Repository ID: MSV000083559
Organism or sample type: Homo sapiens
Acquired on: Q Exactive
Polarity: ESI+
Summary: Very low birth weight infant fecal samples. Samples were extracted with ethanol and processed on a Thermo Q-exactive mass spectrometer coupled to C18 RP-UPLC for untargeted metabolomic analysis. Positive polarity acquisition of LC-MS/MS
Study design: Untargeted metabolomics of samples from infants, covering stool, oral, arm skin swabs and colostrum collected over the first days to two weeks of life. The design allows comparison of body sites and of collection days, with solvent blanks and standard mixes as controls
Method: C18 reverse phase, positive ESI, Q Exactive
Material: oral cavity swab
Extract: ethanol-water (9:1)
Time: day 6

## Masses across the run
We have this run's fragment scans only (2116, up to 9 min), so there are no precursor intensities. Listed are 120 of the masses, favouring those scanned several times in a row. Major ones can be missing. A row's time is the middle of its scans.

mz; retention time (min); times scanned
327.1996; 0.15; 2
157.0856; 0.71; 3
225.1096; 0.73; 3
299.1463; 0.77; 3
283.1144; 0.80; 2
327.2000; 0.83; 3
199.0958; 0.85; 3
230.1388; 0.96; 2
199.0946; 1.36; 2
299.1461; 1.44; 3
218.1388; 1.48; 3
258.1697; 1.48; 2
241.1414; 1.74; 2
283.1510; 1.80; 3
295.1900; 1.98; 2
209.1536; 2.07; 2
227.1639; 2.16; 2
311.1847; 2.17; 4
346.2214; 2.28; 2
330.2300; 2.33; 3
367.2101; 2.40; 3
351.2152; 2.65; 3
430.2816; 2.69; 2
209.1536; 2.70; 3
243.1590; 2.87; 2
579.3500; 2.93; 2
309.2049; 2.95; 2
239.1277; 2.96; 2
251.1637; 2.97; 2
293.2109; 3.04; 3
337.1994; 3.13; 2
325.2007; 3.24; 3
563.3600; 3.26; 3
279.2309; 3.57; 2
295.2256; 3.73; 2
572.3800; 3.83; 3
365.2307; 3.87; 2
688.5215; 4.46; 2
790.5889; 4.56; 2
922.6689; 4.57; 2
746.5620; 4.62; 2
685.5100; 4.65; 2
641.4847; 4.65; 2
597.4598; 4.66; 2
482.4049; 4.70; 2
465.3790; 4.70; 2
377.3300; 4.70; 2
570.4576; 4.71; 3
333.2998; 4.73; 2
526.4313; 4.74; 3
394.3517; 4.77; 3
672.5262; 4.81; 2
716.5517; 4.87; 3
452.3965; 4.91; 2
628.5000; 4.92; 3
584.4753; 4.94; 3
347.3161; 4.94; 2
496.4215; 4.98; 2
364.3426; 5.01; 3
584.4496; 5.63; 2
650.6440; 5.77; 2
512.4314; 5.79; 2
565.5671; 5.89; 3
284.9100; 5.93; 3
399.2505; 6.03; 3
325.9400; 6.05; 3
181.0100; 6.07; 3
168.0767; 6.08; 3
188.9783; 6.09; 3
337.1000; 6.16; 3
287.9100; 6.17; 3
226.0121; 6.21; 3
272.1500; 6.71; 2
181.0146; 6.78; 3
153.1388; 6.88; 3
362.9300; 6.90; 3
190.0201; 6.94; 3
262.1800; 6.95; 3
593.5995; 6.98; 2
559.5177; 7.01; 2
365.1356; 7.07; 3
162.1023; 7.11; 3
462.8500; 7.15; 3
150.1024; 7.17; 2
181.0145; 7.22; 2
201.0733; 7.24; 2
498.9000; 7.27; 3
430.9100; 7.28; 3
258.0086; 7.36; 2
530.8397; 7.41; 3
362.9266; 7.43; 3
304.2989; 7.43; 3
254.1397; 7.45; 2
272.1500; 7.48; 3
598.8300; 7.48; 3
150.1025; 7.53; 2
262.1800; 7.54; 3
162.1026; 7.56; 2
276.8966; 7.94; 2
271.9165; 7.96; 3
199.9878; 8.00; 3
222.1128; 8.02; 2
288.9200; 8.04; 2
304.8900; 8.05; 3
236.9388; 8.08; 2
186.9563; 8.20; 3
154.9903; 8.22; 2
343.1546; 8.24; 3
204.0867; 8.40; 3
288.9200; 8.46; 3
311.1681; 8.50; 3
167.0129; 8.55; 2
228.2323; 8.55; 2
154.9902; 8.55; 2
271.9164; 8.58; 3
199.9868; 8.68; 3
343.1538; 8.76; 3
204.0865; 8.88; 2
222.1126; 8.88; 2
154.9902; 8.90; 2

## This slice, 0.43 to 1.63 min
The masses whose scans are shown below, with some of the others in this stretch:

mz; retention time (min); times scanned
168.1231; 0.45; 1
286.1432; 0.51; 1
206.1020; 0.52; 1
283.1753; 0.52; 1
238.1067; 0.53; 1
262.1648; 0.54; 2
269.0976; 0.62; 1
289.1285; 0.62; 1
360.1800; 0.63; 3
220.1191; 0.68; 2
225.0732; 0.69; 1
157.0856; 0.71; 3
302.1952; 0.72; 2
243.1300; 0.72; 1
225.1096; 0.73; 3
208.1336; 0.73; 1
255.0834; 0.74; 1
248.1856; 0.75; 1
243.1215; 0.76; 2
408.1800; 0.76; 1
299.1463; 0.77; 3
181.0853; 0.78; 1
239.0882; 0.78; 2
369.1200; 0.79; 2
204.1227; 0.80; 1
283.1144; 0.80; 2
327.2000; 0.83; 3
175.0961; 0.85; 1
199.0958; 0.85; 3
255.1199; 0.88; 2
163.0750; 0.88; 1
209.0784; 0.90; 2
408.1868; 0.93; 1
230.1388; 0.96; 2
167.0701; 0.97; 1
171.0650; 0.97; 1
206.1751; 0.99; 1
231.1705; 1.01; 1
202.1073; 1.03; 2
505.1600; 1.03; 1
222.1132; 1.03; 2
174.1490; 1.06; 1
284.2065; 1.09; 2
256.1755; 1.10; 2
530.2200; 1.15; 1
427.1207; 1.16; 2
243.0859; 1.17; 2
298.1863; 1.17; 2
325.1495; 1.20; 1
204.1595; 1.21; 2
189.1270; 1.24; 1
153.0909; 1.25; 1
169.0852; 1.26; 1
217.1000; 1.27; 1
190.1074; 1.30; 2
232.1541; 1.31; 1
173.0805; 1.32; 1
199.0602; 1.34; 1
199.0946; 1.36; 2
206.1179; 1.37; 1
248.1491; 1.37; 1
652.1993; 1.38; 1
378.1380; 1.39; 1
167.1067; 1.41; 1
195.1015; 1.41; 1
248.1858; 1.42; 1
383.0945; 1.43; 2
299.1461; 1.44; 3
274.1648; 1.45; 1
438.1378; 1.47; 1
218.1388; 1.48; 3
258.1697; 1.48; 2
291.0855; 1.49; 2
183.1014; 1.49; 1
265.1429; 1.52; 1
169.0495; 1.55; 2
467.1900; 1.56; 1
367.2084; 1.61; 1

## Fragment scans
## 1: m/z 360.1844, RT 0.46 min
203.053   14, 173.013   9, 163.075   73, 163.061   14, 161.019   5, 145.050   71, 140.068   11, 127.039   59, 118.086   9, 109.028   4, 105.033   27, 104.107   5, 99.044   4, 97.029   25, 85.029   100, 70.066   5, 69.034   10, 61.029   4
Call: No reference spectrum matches. Ranked ion formulas (unconfirmed): C17H30NO5S+, score 0.16. Fragments with one fitting formula: 118.086 C5H12NO2+, 85.029 C4H5O2+, 69.034 C4H5O+.

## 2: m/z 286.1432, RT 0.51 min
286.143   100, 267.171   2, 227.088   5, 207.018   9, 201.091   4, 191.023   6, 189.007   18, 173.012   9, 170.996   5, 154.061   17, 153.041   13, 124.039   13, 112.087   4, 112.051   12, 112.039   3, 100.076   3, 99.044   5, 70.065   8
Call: Best ion formula, uncertain: C17H20NO3+. A better scan would help confirm this.

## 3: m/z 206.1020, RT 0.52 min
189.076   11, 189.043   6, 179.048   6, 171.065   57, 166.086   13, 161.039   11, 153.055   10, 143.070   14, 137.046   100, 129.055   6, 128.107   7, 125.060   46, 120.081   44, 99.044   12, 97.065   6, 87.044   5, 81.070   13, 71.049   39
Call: C8H16NO5+; most likely C8H12O5 as [M+NH4]+. No structure assigned. (p = 0.96).
Peak formulas, by exact mass:
  m/z 71.049 C4H7O+
  m/z 81.070 C6H9+
  m/z 87.044 C4H7O2+
  m/z 97.065 C6H9O+
  m/z 99.044 C5H7O2+
  m/z 125.060 C7H9O2+
  m/z 129.055 C6H9O3+ (C2H7NO2 lost)
  m/z 143.070 C7H11O3+ (CH5NO2 lost)
  m/z 153.055 C8H9O3+ (2 H2O + NH3 lost)
  m/z 171.065 C8H11O4+ (H2O + NH3 lost)
  m/z 189.076 C8H13O5+ (NH3 lost)

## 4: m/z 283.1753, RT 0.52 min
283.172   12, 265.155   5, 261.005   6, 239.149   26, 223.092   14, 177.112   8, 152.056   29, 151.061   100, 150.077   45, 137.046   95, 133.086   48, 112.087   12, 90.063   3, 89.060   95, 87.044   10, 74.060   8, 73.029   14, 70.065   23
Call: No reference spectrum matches. No formula scored well. Fragments with one fitting formula: 89.060 C4H9O2+, 74.060 C3H8NO+, 73.029 C3H5O2+, 70.065 C4H8N+. Often a marker: 89.060 (polyethylene glycol unit), 70.065 (proline immonium); isomers are possible.

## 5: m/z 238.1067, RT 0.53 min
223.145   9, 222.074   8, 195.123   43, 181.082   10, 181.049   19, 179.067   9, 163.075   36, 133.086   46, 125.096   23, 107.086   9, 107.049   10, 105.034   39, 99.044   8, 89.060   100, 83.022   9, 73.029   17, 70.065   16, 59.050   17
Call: Best ion formula, uncertain: C12H16NO4+. (p = 0.68).
Peak formulas, by exact mass:
  m/z 59.050 C3H7O+
  m/z 70.065 C4H8N+
  m/z 73.029 C3H5O2+
  m/z 89.060 C4H9O2+
  m/z 99.044 C5H7O2+
  m/z 105.034 C7H5O+
  m/z 107.049 C7H7O+
  m/z 107.086 C8H11+
  m/z 125.096 C8H13O+
  m/z 133.086 C6H13O3+
  m/z 163.075 C10H11O2+ (C2H5NO2 lost)
  m/z 181.049 C9H9O4+ (C3H7N lost)

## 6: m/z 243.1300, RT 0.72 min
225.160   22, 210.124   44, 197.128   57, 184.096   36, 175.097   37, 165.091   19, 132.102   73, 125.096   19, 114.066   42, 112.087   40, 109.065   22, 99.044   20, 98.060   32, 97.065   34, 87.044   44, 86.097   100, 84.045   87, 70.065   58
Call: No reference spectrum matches. No formula scored well. Fragments with one fitting formula: 87.044 C4H7O2+, 86.097 C5H12N+, 70.065 C4H8N+. Often a marker: 86.097 (leucine or isoleucine immonium), 70.065 (proline immonium); isomers are possible.

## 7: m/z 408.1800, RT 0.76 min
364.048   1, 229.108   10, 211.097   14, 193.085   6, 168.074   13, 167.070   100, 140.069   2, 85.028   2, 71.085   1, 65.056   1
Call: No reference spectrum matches. Ranked ion formulas (unconfirmed): C16H30N3O7S+, score 0.22.

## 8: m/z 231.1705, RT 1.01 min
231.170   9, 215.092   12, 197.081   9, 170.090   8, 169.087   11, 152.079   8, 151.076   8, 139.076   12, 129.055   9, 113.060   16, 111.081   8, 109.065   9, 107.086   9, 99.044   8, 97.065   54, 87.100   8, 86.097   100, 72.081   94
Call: C11H23N2O3+; most likely C11H22N2O3 as [M+H]+. No structure assigned. (p = 0.91). Likely class: Carboxylic acids and derivatives. A better scan would help confirm this.
Peak formulas, by exact mass:
  m/z 72.081 C4H10N+
  m/z 86.097 C5H12N+
  m/z 97.065 C6H9O+
  m/z 99.044 C5H7O2+
  m/z 107.086 C8H11+
  m/z 109.065 C7H9O+
  m/z 111.081 C7H11O+
  m/z 113.060 C6H9O2+
  m/z 129.055 C6H9O3+
  m/z 139.076 C8H11O2+
  m/z 231.170 precursor

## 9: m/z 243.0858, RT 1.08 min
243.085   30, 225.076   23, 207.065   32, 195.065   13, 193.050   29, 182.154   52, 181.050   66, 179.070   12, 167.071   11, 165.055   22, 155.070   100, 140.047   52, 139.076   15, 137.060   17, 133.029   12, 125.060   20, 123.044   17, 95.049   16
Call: Composition C11H15O6+; not identified further. (p = 1.00). Likely class: Organooxygen compounds.
Peak formulas, by exact mass:
  m/z 95.049 C6H7O+
  m/z 123.044 C7H7O2+
  m/z 125.060 C7H9O2+
  m/z 133.029 C8H5O2+
  m/z 137.060 C8H9O2+
  m/z 139.076 C8H11O2+
  m/z 140.047 C7H8O3+•
  m/z 155.070 C8H11O3+ (C3H4O3 lost)
  m/z 165.055 C9H9O3+ (C2H6O3 lost)
  m/z 167.071 C9H11O3+ (C2H4O3 lost)
  m/z 179.070 C10H11O3+ (CH2O2 + H2O lost)
  m/z 181.050 C9H9O4+ (C2H6O2 lost)
  m/z 193.050 C10H9O4+
  m/z 195.065 C10H11O4+ (CH4O2 lost)
  m/z 207.065 C11H11O4+ (2 H2O lost)
  m/z 225.076 C11H13O5+ (H2O lost)
  m/z 243.085 precursor

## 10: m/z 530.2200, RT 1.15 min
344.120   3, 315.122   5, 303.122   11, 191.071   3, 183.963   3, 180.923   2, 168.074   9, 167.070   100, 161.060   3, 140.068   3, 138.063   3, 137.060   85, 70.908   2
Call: C24H36NO12+; most likely C24H32O12 as [M+NH4]+. No structure assigned. (p = 0.99).
Peak formulas, by exact mass:
  m/z 137.060 C8H9O2+
  m/z 167.070 C9H11O3+
  m/z 303.122 C17H19O5+

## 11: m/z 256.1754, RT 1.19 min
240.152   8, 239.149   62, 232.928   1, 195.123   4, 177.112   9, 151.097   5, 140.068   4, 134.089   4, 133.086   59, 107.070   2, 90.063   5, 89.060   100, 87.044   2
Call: C10H22O6, seen as [M+NH4]+; assigned to pentaethylene glycol, OCCOCCOCCOCCOCCO. (p = 0.91). Likely class: Organooxygen compounds.
Peak formulas, by exact mass:
  m/z 89.060 C4H9O2+ (piece *CCOCCO)
  m/z 133.086 C6H13O3+ (piece *CCOCCOCCO)
  m/z 151.097 C6H15O4+ (piece *OCCOCCOCCO)
  m/z 177.112 C8H17O4+ (piece *CCOCCOCCOCCO)
  m/z 239.149 C10H23O6+ (NH3 lost)
Possible structures for C10H22O6 [M+NH4]+ (probability):
  pentaethylene glycol, OCCOCCOCCOCCOCCO: 91%
  something else: 9%

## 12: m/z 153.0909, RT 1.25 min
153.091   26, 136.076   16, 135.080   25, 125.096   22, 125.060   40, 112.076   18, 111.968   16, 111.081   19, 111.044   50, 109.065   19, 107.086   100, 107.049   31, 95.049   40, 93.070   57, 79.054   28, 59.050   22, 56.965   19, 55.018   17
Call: Composition C9H13O2+; not identified further. (p = 1.00).
Peak formulas, by exact mass:
  m/z 55.018 C3H3O+ (C6H10O lost)
  m/z 59.050 C3H7O+ (C6H6O lost)
  m/z 79.054 C6H7+ (C3H6O2 lost)
  m/z 93.070 C7H9+ (C2H4O2 lost)
  m/z 95.049 C6H7O+ (C3H6O lost)
  m/z 107.049 C7H7O+ (C2H6O lost)
  m/z 107.086 C8H11+ (CH2O2 lost)
  m/z 109.065 C7H9O+ (C2H4O lost)
  m/z 111.044 C6H7O2+ (C3H6 lost)
  m/z 111.081 C7H11O+ (C2H2O lost)
  m/z 125.060 C7H9O2+ (C2H4 lost)
  m/z 125.096 C8H13O+ (CO lost)
  m/z 135.080 C9H11O+ (H2O lost)
  m/z 153.091 precursor

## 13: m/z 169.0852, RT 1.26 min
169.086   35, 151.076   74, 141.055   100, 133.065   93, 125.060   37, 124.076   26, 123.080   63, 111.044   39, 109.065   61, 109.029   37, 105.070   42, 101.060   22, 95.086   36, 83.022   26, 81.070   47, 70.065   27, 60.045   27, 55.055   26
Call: The ion is best explained as C9H13O3+.
Peak formulas, by exact mass:
  m/z 55.055 C4H7+
  m/z 81.070 C6H9+ (C3H4O3 lost)
  m/z 95.086 C7H11+ (C2H2O3 lost)
  m/z 101.060 C5H9O2+ (C4H4O lost)
  m/z 105.070 C8H9+ (CH2O2 + H2O lost)
  m/z 109.029 C6H5O2+ (C3H8O lost)
  m/z 109.065 C7H9O+ (C2H4O2 lost)
  m/z 111.044 C6H7O2+ (C3H6O lost)
  m/z 125.060 C7H9O2+ (C2H4O lost)
  m/z 133.065 C9H9O+ (2 H2O lost)
  m/z 141.055 C7H9O3+ (C2H4 lost)
  m/z 151.076 C9H11O2+ (H2O lost)
  m/z 169.086 precursor

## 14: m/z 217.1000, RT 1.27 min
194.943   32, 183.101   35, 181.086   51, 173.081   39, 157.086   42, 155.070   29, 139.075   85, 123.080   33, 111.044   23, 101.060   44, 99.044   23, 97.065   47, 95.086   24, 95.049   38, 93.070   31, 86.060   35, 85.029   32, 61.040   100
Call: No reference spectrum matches. No formula scored well. Fragments with one fitting formula: 101.060 C5H9O2+, 99.044 C5H7O2+, 95.086 C7H11+, 93.070 C7H9+, 86.060 C4H8NO+, 85.029 C4H5O2+.

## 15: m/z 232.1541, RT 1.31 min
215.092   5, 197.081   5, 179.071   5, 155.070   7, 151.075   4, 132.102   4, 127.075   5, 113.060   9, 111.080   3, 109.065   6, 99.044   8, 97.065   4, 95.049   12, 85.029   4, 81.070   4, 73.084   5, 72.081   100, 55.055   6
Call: Composition C11H22NO4+; not identified further. (p = 1.00).
Peak formulas, by exact mass:
  m/z 55.055 C4H7+
  m/z 72.081 C4H10N+
  m/z 95.049 C6H7O+
  m/z 99.044 C5H7O2+
  m/z 109.065 C7H9O+
  m/z 113.060 C6H9O2+
  m/z 127.075 C7H11O2+
  m/z 132.102 C6H14NO2+
  m/z 151.075 C9H11O2+
  m/z 155.070 C8H11O3+

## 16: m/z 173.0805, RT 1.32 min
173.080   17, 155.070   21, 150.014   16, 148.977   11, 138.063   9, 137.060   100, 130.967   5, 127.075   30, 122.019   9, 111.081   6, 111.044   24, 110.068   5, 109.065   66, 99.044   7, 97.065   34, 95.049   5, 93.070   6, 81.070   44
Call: Composition C8H13O4+; not identified further. (p = 0.99).
Peak formulas, by exact mass:
  m/z 81.070 C6H9+ (C2H4O4 lost)
  m/z 93.070 C7H9+ (CH4O4 lost)
  m/z 95.049 C6H7O+ (C2H6O3 lost)
  m/z 97.065 C6H9O+ (C2H4O3 lost)
  m/z 99.044 C5H7O2+ (C3H6O2 lost)
  m/z 109.065 C7H9O+ (CH2O2 + H2O lost)
  m/z 111.044 C6H7O2+ (C2H6O2 lost)
  m/z 111.081 C7H11O+ (CH2O3 lost)
  m/z 127.075 C7H11O2+ (CH2O2 lost)
  m/z 137.060 C8H9O2+ (2 H2O lost)
  m/z 155.070 C8H11O3+ (H2O lost)
  m/z 173.080 precursor

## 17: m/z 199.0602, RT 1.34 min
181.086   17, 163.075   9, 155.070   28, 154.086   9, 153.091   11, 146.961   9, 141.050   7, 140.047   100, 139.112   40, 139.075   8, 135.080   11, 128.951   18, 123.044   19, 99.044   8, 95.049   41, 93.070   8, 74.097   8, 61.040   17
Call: C9H11O5+; most likely C9H10O5 as [M+H]+. No structure assigned. (p = 0.94). Likely class: Benzene and substituted derivatives.
Peak formulas, by exact mass:
  m/z 93.070 C7H9+
  m/z 95.049 C6H7O+
  m/z 99.044 C5H7O2+
  m/z 123.044 C7H7O2+ (C2H4O3 lost)
  m/z 140.047 C7H8O3+•
  m/z 155.070 C8H11O3+ (CO2 lost)

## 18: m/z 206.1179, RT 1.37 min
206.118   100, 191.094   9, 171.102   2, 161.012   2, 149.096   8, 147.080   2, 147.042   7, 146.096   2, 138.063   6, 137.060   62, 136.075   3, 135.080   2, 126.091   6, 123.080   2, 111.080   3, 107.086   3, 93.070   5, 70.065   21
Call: Composition C12H16NO2+; not identified further. (p = 0.97).
Peak formulas, by exact mass:
  m/z 70.065 C4H8N+
  m/z 93.070 C7H9+
  m/z 107.086 C8H11+ (C4H5NO2 lost)
  m/z 111.080 C7H11O+ (C5H5NO lost)
  m/z 126.091 C7H12NO+ (C5H4O lost)
  m/z 136.075 C8H10NO+ (C4H6O lost)
  m/z 137.060 C8H9O2+ (C4H7N lost)
  m/z 149.096 C10H13O+ (C2H3NO lost)
  m/z 191.094 C11H13NO2+•
  m/z 206.118 precursor

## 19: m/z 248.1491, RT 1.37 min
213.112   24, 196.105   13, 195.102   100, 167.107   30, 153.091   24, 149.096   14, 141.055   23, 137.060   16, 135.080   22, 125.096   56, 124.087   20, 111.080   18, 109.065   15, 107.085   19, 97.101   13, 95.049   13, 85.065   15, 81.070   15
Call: C11H22NO5+; most likely C11H18O5 as [M+NH4]+. No structure assigned. (p = 0.98).
Peak formulas, by exact mass:
  m/z 81.070 C6H9+
  m/z 85.065 C5H9O+
  m/z 95.049 C6H7O+
  m/z 97.101 C7H13+
  m/z 107.085 C8H11+
  m/z 109.065 C7H9O+
  m/z 111.080 C7H11O+
  m/z 125.096 C8H13O+
  m/z 135.080 C9H11O+
  m/z 137.060 C8H9O2+
  m/z 149.096 C10H13O+
  m/z 153.091 C9H13O2+
  m/z 167.107 C10H15O2+
  m/z 195.102 C11H15O3+ (2 H2O + NH3 lost)
  m/z 213.112 C11H17O4+ (H2O + NH3 lost)

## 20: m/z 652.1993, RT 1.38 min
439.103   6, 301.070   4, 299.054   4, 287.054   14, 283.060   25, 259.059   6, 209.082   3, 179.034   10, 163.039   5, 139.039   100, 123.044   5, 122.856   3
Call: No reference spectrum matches. Ranked ion formulas (unconfirmed): C26H39NO16P+, score 0.26; C31H35NNaO13+, score 0.08.

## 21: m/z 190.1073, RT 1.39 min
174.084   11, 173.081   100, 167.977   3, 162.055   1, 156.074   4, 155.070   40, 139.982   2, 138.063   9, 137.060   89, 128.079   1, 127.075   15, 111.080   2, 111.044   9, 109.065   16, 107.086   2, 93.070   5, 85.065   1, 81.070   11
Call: Composition C8H16NO4+; not identified further. (p = 1.00).
Peak formulas, by exact mass:
  m/z 81.070 C6H9+
  m/z 93.070 C7H9+
  m/z 109.065 C7H9O+
  m/z 111.044 C6H7O2+
  m/z 127.075 C7H11O2+ (CH5NO2 lost)
  m/z 137.060 C8H9O2+ (2 H2O + NH3 lost)
  m/z 155.070 C8H11O3+ (H2O + NH3 lost)
  m/z 173.081 C8H13O4+ (NH3 lost)

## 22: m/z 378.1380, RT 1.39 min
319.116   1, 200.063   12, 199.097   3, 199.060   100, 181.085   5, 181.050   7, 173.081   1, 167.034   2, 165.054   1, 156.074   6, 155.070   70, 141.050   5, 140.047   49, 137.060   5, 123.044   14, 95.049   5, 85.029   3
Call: Glucosyringic acid, COc1cc(C(=O)O)cc(OC)c1OC1OC(CO)C(O)C(O)C1O or a close isomer (C15H20O10, [M+NH4]+). (p = 0.94). Likely class: Tannins.
Peak formulas, by exact mass:
  m/z 95.049 C6H7O+
  m/z 123.044 C7H7O2+
  m/z 137.060 C8H9O2+
  m/z 140.047 C7H8O3+•
  m/z 155.070 C8H11O3+
  m/z 181.050 C9H9O4+
  m/z 181.085 C10H13O3+
  m/z 199.060 C9H11O5+
Possible structures for C15H20O10 [M+NH4]+ (probability):
  Glucosyringic acid, COc1cc(C(=O)O)cc(OC)c1OC1OC(CO)C(O)C(O)C1O: 40%
  Benzoic acid + 1O, 2MeO, O-Hex, COc1cc(C(=O)OC2OC(CO)C(O)C(O)C2O)cc(OC)c1O: 12%
  something else: 48%

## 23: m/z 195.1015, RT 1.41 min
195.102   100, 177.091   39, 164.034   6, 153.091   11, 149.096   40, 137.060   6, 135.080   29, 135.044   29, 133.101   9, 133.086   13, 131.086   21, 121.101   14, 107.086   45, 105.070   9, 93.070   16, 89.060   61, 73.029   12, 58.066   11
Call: Appears at about the same time as scan 19, and together they fit one molecule, C11H18O5, as [M+NH4]+ there and [M+H-2H2O]+ here. The ion is then C11H15O3+.
Peak formulas, by exact mass:
  m/z 73.029 C3H5O2+
  m/z 93.070 C7H9+
  m/z 105.070 C8H9+ (C3H6O3 lost)
  m/z 107.086 C8H11+ (C3H4O3 lost)
  m/z 121.101 C9H13+ (C2H2O3 lost)
  m/z 131.086 C10H11+ (CH2O2 + H2O lost)
  m/z 133.101 C10H13+ (CH2O3 lost)
  m/z 135.044 C8H7O2+ (C3H8O lost)
  m/z 135.080 C9H11O+ (C2H4O2 lost)
  m/z 137.060 C8H9O2+ (C3H6O lost)
  m/z 149.096 C10H13O+ (CH2O2 lost)
  m/z 153.091 C9H13O2+ (C2H2O lost)
  m/z 177.091 C11H13O2+ (H2O lost)
  m/z 195.102 precursor

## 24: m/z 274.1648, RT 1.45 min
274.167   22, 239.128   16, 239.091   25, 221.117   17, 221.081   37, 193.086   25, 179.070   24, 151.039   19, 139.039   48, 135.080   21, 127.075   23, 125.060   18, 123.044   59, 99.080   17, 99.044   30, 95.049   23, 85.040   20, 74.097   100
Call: Composition C13H24NO5+; not identified further. (p = 0.98).
Peak formulas, by exact mass:
  m/z 95.049 C6H7O+
  m/z 99.044 C5H7O2+
  m/z 99.080 C6H11O+
  m/z 123.044 C7H7O2+
  m/z 125.060 C7H9O2+
  m/z 127.075 C7H11O2+
  m/z 135.080 C9H11O+
  m/z 139.039 C7H7O3+
  m/z 179.070 C10H11O3+
  m/z 193.086 C11H13O3+
  m/z 221.117 C13H17O3+ (2 H2O + NH3 lost)
  m/z 239.128 C13H19O4+ (H2O + NH3 lost)
  m/z 274.167 precursor

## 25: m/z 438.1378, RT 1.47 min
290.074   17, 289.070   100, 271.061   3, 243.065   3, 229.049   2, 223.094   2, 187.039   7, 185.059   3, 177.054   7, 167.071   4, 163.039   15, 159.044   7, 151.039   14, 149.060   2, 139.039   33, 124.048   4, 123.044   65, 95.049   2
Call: C20H24NO10+; most likely C20H20O10 as [M+NH4]+. No structure assigned. (p = 0.99). Likely class: Flavonoids.
Peak formulas, by exact mass:
  m/z 123.044 C7H7O2+
  m/z 139.039 C7H7O3+
  m/z 151.039 C8H7O3+
  m/z 159.044 C10H7O2+
  m/z 163.039 C9H7O3+
  m/z 177.054 C10H9O3+
  m/z 187.039 C11H7O3+
  m/z 289.070 C15H13O6+

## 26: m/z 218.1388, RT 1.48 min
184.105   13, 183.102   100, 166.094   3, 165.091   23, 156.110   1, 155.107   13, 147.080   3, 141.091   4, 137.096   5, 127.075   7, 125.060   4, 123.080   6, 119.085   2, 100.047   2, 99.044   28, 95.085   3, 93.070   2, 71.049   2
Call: C10H20NO4+; most likely C10H16O4 as [M+NH4]+. No structure assigned. (p = 0.99).
Peak formulas, by exact mass:
  m/z 99.044 C5H7O2+
  m/z 127.075 C7H11O2+ (C3H9NO2 lost)
  m/z 137.096 C9H13O+
  m/z 141.091 C8H13O2+ (C2H7NO2 lost)
  m/z 155.107 C9H15O2+ (CH5NO2 lost)
  m/z 165.091 C10H13O2+ (2 H2O + NH3 lost)
  m/z 183.102 C10H15O3+ (H2O + NH3 lost)
Possible structures for C10H16O4 [M+NH4]+ (probability):
  6,9-dioxo-decanoic acid, CC(=O)CCC(=O)CCCCC(=O)O: 18%
  something else: 82%

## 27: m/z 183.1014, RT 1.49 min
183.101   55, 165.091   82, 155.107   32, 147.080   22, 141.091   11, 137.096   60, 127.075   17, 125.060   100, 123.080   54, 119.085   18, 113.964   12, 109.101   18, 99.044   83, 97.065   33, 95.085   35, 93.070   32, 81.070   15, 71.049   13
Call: Elutes with scan 26, and together they fit one molecule, C10H16O4, as [M+NH4]+ there and [M+H-H2O]+ here. That would make the ion C10H15O3+.
Peak formulas, by exact mass:
  m/z 71.049 C4H7O+
  m/z 81.070 C6H9+
  m/z 93.070 C7H9+ (C3H6O3 lost)
  m/z 95.085 C7H11+ (C3H4O3 lost)
  m/z 97.065 C6H9O+ (C4H6O2 lost)
  m/z 99.044 C5H7O2+ (C5H8O lost)
  m/z 109.101 C8H13+ (C2H2O3 lost)
  m/z 119.085 C9H11+ (CH2O2 + H2O lost)
  m/z 125.060 C7H9O2+ (C3H6O lost)
  m/z 127.075 C7H11O2+ (C3H4O lost)
  m/z 137.096 C9H13O+ (CH2O2 lost)
  m/z 141.091 C8H13O2+ (C2H2O lost)
  m/z 147.080 C10H11O+ (2 H2O lost)
  m/z 155.107 C9H15O2+ (CO lost)
  m/z 165.091 C10H13O2+ (H2O lost)
  m/z 183.101 precursor

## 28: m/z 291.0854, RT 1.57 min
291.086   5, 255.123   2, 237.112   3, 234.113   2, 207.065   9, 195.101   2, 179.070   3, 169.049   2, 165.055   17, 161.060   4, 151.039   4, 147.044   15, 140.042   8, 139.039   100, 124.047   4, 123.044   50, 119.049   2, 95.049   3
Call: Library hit: epicatechin; C15H14O6; [M+H]+; Oc1cc(O)c2c(c1)OC(c1ccc(O)c(O)c1)C(O)C2. The spectrum does not separate it from 3`,4,4`,5,7-Pentahydroxyflavan (Oc1cc(O)c2c(c1)OC(c1ccc(O)c(O)c1)CC2O). Compound class: Phenylpropanoids and polyketides / Flavonoids.
Peak formulas, by exact mass:
  m/z 95.049 C6H7O+
  m/z 119.049 C8H7O+
  m/z 123.044 C7H7O2+
  m/z 139.039 C7H7O3+
  m/z 147.044 C9H7O2+
  m/z 151.039 C8H7O3+
  m/z 161.060 C10H9O2+
  m/z 165.055 C9H9O3+
  m/z 169.049 C8H9O4+
  m/z 179.070 C10H11O3+
  m/z 207.065 C11H11O4+ (C4H4O2 lost)
  m/z 291.086 precursor

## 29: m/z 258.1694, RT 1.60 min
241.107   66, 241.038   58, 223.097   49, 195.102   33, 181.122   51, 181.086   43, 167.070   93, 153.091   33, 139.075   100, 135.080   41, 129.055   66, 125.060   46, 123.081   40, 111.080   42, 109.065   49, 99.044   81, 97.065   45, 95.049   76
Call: Composition C13H24NO4+; not identified further. (p = 0.92).
Peak formulas, by exact mass:
  m/z 95.049 C6H7O+
  m/z 97.065 C6H9O+
  m/z 99.044 C5H7O2+
  m/z 109.065 C7H9O+
  m/z 111.080 C7H11O+
  m/z 125.060 C7H9O2+
  m/z 129.055 C6H9O3+
  m/z 135.080 C9H11O+
  m/z 139.075 C8H11O2+
  m/z 153.091 C9H13O2+
  m/z 181.086 C10H13O3+
  m/z 181.122 C11H17O2+ (C2H7NO2 lost)
  m/z 195.102 C11H15O3+

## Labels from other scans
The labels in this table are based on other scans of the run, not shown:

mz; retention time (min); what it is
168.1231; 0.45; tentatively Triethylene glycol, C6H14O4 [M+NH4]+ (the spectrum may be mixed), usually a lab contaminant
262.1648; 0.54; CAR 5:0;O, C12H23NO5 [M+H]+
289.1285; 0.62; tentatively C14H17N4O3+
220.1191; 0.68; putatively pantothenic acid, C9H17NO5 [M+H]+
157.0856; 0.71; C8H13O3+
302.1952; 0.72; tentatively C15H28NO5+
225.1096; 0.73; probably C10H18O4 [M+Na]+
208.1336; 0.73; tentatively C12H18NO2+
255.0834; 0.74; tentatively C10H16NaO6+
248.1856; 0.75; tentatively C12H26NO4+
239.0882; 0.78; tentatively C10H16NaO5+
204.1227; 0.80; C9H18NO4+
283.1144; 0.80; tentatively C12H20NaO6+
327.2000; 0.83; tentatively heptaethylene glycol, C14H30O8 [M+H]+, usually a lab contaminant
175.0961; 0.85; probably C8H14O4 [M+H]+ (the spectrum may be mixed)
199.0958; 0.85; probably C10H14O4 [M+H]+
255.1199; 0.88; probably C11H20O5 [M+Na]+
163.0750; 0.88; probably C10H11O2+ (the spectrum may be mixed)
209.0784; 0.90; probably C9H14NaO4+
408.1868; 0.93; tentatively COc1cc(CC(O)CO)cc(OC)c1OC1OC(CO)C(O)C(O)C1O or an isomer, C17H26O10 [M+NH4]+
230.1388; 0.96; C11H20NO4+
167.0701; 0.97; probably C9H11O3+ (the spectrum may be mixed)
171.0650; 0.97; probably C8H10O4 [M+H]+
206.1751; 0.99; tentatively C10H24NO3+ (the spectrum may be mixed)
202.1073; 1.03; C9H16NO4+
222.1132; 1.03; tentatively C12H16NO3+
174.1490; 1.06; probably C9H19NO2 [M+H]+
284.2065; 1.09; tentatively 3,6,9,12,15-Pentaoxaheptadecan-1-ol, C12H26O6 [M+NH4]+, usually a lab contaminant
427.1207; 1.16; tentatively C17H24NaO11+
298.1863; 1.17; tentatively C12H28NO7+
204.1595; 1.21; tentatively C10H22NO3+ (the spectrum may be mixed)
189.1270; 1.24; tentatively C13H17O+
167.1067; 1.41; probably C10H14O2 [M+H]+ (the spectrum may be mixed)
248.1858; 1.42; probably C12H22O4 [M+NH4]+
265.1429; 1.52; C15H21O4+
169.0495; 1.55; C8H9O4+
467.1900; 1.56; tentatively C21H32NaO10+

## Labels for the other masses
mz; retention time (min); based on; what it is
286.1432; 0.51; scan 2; tentatively C17H20NO3+
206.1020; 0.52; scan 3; probably C8H12O5 [M+NH4]+
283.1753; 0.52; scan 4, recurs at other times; unassigned (perhaps background, or a peak's tail)
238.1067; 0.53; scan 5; tentatively C12H16NO4+
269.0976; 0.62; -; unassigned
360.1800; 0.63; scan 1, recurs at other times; unassigned (perhaps background, or a peak's tail)
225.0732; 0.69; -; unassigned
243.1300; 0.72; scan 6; unassigned
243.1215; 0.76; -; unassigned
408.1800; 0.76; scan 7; unassigned
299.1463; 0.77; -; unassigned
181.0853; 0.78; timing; probably [M+H-H2O]+ of the molecule that gives 199.0958 (C10H14O4)
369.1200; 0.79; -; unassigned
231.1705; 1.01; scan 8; probably C11H22N2O3 [M+H]+
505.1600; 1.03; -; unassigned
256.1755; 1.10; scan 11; pentaethylene glycol, C10H22O6 [M+NH4]+, usually a lab contaminant
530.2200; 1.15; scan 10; probably C24H32O12 [M+NH4]+
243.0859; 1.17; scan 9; C11H15O6+
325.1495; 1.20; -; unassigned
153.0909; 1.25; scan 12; C9H13O2+
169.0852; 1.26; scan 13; C9H13O3+
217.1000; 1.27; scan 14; unassigned
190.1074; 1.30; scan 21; C8H16NO4+
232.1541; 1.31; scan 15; C11H22NO4+
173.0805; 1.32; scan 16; C8H13O4+
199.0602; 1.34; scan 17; probably C9H10O5 [M+H]+
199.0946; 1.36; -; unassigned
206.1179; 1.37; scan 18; C12H16NO2+
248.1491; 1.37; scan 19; probably C11H18O5 [M+NH4]+
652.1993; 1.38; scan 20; unassigned
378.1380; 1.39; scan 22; Glucosyringic acid or an isomer, C15H20O10 [M+NH4]+
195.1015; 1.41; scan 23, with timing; probably [M+H-2H2O]+ of the molecule that gives 248.1491 (C11H18O5)
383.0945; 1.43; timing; probably [M+Na]+ of the molecule that gives 378.1380 (Glucosyringic acid or an isomer)
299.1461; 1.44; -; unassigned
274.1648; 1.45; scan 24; C13H24NO5+
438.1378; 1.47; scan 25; probably C20H20O10 [M+NH4]+
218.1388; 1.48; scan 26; probably C10H16O4 [M+NH4]+
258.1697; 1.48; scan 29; C13H24NO4+
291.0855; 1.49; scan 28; putatively epicatechin or an isomer, C15H14O6 [M+H]+
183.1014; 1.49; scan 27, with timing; probably [M+H-H2O]+ of the molecule that gives 218.1388 (C10H16O4)
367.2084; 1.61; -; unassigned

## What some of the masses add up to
- At 0.85 min, 2 masses probably come from one molecule, C10H14O4: 199.0958 [M+H]+ and 181.0853 [M+H-H2O]+.
- At 1.37 min, 2 masses probably come from one molecule, C11H18O5: 248.1491 [M+NH4]+ and 195.1015 [M+H-2H2O]+.
- At 1.39 min, 2 masses probably come from one molecule, Glucosyringic acid or an isomer (C15H20O10): 378.1380 [M+NH4]+ and 383.0945 [M+Na]+.
- At 1.48 min, 2 masses probably come from one molecule, C10H16O4: 218.1388 [M+NH4]+ and 183.1014 [M+H-H2O]+.